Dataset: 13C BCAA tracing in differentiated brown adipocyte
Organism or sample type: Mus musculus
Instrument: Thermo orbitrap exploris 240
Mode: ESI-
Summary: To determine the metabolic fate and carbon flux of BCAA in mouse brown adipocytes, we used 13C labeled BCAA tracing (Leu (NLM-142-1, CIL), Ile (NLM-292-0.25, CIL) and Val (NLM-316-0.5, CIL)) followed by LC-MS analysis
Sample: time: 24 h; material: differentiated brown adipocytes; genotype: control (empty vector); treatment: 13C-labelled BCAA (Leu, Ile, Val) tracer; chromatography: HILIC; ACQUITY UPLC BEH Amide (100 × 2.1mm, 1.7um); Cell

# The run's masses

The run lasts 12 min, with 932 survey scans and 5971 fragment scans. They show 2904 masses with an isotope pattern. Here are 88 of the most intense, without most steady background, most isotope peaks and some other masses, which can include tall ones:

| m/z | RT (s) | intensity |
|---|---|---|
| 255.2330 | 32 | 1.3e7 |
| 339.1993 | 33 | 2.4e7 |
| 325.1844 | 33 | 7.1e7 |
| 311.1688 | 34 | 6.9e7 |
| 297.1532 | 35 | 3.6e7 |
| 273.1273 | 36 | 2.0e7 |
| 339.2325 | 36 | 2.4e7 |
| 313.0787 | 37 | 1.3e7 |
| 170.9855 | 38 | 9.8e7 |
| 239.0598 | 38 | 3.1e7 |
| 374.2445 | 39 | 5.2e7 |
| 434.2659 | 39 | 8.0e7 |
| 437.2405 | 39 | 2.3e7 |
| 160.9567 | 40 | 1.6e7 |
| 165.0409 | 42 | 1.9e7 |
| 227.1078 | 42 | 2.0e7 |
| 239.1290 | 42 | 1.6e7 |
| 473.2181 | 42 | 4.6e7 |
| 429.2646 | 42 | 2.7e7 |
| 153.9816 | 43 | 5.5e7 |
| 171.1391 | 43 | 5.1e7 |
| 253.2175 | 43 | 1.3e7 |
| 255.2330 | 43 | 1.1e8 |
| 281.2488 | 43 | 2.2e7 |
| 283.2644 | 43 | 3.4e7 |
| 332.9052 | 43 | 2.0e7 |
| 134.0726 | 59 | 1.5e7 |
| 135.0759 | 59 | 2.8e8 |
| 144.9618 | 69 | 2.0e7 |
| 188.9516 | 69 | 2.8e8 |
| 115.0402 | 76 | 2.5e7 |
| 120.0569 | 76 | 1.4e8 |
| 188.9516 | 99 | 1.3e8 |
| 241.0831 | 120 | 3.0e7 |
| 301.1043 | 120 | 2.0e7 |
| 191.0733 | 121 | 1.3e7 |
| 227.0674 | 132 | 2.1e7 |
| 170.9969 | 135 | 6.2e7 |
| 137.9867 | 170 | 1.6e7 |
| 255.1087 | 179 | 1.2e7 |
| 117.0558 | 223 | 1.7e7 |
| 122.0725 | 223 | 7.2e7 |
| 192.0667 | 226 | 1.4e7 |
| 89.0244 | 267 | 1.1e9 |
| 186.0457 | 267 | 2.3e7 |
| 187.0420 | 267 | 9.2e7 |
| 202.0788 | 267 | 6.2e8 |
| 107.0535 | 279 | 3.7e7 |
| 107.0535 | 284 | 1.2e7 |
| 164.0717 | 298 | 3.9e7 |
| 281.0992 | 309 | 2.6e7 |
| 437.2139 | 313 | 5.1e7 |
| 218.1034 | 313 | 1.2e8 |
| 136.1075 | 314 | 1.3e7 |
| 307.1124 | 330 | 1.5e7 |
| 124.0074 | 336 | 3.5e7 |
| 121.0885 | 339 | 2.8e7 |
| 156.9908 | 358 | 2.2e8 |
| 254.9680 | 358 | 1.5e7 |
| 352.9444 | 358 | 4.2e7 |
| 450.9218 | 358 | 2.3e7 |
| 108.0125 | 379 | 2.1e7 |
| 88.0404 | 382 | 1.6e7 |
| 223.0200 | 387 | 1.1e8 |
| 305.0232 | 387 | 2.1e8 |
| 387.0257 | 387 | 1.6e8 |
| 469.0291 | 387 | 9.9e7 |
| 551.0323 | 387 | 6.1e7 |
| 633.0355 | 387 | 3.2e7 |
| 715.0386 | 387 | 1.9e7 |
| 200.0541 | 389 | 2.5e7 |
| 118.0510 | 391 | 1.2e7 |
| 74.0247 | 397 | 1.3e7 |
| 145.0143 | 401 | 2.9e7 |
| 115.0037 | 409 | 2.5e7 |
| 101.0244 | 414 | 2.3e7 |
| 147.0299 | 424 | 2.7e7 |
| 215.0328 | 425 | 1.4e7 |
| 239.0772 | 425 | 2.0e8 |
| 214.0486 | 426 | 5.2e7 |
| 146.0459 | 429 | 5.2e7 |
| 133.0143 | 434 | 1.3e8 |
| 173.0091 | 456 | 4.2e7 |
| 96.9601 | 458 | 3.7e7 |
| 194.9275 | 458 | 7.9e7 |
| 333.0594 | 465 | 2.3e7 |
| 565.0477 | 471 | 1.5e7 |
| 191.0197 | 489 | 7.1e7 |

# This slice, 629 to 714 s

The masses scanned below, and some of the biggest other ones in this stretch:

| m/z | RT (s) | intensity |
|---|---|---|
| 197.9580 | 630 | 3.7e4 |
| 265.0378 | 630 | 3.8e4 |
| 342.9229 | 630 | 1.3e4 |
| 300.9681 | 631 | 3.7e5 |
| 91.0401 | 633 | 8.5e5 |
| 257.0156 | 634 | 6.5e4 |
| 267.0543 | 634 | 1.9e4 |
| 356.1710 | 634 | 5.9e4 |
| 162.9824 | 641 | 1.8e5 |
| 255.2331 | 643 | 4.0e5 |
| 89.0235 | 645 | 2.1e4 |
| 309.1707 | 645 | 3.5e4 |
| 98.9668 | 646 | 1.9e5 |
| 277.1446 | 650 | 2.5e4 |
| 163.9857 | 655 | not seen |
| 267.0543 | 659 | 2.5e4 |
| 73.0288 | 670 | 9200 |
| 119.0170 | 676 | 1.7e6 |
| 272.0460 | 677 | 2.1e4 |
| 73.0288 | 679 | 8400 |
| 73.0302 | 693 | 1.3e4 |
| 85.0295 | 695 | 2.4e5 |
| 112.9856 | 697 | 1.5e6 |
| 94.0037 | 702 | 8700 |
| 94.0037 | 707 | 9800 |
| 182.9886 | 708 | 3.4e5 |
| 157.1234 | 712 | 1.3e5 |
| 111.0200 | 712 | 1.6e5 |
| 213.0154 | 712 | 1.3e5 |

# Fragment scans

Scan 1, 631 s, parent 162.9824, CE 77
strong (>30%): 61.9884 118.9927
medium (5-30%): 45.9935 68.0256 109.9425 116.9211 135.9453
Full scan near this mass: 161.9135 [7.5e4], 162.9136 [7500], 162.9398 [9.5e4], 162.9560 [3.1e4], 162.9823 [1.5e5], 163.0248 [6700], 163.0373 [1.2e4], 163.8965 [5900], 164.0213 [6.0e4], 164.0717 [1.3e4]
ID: Ion formula probably C3F5O2-. A better scan would help confirm this. Much of the strong signal is not assigned to this ion. The spectrum may be mixed.

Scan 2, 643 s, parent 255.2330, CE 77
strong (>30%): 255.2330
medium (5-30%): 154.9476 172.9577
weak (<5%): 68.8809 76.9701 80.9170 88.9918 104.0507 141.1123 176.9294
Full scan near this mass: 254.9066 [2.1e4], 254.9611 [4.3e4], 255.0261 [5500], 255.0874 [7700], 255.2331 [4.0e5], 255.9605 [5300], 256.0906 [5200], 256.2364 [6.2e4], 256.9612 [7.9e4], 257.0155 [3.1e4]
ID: Composition C16H31O2-; not identified further.

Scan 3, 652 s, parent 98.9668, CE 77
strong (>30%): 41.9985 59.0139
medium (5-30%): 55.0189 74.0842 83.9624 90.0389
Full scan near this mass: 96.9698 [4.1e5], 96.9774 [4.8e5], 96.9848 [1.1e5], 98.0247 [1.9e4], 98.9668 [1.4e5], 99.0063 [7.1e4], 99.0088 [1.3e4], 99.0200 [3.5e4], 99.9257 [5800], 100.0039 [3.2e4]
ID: Not annotated.

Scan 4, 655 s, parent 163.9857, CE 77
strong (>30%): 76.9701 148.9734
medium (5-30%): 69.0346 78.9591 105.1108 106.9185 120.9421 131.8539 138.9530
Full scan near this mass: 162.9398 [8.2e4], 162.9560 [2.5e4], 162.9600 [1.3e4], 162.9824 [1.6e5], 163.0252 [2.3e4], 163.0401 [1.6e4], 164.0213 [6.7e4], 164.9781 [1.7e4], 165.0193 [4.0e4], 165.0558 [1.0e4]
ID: Reads as inorganic or metal-containing ion.

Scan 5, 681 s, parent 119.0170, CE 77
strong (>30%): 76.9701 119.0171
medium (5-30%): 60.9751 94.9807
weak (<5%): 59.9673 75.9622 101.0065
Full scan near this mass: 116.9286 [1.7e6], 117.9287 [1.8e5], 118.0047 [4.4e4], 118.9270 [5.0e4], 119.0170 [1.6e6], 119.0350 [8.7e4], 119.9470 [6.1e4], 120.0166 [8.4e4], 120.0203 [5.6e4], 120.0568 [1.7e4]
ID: Ion formula probably C4H7O2S-.
Annotated peaks:
119.0171: C4H7O2S- precursor
101.0065: C4H5OS-
76.9701: CHO2S-
60.9751: CHOS-

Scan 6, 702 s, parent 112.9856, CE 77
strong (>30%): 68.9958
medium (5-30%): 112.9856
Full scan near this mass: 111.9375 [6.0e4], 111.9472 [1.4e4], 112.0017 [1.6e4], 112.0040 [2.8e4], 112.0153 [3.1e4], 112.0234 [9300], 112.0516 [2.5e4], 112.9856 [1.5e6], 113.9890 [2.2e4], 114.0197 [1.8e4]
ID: Composition C2F3O2-; not identified further. Likely class: Carboxylic acids and derivatives. Possibly formed in the source.
Annotated peaks:
112.9856: C2F3O2- precursor
68.9958: CF3-

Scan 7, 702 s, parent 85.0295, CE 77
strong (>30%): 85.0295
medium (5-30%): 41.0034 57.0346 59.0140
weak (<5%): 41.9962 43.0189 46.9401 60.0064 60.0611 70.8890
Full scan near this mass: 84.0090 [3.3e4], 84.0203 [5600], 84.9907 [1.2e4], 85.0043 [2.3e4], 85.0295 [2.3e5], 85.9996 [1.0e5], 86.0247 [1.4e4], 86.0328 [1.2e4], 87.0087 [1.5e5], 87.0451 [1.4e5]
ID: Ion C4H5O2-, likely [M-H]- of C4H6O2; structure open.
Candidates for C4H6O2 [M-H]-, with the chance of each:
0.29 Methacrylic acid, C=C(C)C(=O)O
0.08 But-3-enoic acid, C=CCC(=O)O
0.08 buta-1,3-diene-2,3-diol, C=C(O)C(=C)O
0.04 Vinyl acetate, C=COC(C)=O
0.51 something else
Annotated peaks:
85.0295: C4H5O2- precursor
59.0140: C2H3O2-
57.0346: C3H5O-
43.0189: C2H3O-
41.0034: C2HO-

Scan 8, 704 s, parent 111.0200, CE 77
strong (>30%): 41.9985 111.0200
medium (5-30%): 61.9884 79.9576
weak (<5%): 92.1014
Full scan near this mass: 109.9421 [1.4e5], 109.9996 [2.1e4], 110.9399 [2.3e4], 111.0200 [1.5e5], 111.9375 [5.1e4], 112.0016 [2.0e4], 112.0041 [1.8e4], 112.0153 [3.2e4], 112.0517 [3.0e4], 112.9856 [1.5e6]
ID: Tentatively Uracil, O=c1cc[nH]c(=O)[nH]1 (C4H4N2O2, [M-H]-).
Candidates for C4H4N2O2 [M-H]-, with the chance of each:
0.52 Uracil, O=c1cc[nH]c(=O)[nH]1
0.05 5-methylideneimidazolidine-2,4-dione, C=C1NC(=O)NC1=O
0.03 2-methylideneimidazolidine-4,5-dione, C=C1NC(=O)C(=O)N1
0.40 something else
Annotated peaks:
111.0200: C4H3N2O2- precursor
41.9985: CNO-

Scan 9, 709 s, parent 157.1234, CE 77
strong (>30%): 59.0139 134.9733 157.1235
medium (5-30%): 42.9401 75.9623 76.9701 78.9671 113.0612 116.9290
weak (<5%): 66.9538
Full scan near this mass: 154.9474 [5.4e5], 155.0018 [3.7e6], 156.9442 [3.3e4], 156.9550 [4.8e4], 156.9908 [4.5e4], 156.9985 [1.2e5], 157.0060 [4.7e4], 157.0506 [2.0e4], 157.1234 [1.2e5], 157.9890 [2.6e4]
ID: Ion C9H17O2-, likely [M-H]- of C9H18O2; structure open.
Candidates for C9H18O2 [M-H]-, with the chance of each:
0.35 Heptyl acetate, CCCCCCCOC(C)=O
0.65 something else
Annotated peaks:
157.1235: C9H17O2- precursor
113.0612: C6H9O2-
59.0139: C2H3O2-

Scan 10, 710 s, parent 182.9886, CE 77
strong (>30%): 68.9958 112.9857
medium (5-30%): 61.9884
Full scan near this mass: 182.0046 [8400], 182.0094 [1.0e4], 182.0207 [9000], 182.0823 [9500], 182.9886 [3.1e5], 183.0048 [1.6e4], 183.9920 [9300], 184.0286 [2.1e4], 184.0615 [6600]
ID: Composition C3HF6O2-; not identified further.
Annotated peaks:
112.9857: C2F3O2-
68.9958: CF3-

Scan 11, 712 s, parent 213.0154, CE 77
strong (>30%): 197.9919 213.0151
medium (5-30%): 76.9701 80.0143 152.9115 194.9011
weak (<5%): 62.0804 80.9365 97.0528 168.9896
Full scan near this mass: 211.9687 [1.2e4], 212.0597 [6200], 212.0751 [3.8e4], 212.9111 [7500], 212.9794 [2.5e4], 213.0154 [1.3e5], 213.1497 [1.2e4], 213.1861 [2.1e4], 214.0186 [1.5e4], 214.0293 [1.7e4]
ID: Composition C7H5N2O6-; not identified further.
Candidates for C7H6N2O6 [M-H]-, with the chance of each:
0.10 2-Methoxy-4,6-dinitrophenol, COc1cc([N+](=O)[O-])cc([N+](=O)[O-])c1O
0.04 4-methoxy-2,6-dinitrophenol, COc1cc([N+](=O)[O-])c(O)c([N+](=O)[O-])c1
0.04 3,5-dinitroguaiacol, COc1c(O)cc([N+](=O)[O-])cc1[N+](=O)[O-]
0.03 2-methoxy-3,4-dinitrophenol, COc1c(O)ccc([N+](=O)[O-])c1[N+](=O)[O-]
0.79 something else
Annotated peaks:
213.0151: C7H5N2O6- precursor
80.0143: C4H2NO-

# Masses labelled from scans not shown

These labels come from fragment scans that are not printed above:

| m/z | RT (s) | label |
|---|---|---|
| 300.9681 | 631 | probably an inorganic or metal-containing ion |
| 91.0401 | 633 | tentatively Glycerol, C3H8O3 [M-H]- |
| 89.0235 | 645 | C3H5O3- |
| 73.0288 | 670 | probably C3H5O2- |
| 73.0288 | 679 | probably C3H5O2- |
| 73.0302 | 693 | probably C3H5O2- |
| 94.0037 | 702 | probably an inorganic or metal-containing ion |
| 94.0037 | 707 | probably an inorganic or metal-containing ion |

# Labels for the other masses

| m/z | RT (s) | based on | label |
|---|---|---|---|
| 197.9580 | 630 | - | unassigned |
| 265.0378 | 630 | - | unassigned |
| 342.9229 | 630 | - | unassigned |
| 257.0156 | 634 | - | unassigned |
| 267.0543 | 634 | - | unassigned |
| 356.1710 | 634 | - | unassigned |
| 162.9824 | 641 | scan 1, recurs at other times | tentatively C3F5O2- (the spectrum may be mixed) (perhaps background, or a peak's tail) |
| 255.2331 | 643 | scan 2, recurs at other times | probably C16H31O2- (perhaps background, or a peak's tail) |
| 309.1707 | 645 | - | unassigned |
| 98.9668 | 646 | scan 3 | unassigned |
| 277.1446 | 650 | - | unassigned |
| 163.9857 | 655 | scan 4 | probably an inorganic or metal-containing ion (not in the survey scan, so doubtful) |
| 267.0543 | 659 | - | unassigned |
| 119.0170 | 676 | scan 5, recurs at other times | tentatively C4H7O2S- (perhaps background, or a peak's tail) |
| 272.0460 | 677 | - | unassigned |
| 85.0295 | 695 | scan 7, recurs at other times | probably C4H6O2 [M-H]- (perhaps background, or a peak's tail) |
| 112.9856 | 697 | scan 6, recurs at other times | C2F3O2- (perhaps background, or a peak's tail) |
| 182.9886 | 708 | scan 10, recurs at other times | C3HF6O2- (perhaps background, or a peak's tail) |
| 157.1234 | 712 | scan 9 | probably C9H18O2 [M-H]- |
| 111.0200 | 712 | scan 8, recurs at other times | tentatively Uracil, C4H4N2O2 [M-H]- (perhaps background, or a peak's tail) |
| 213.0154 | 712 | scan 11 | C7H5N2O6- |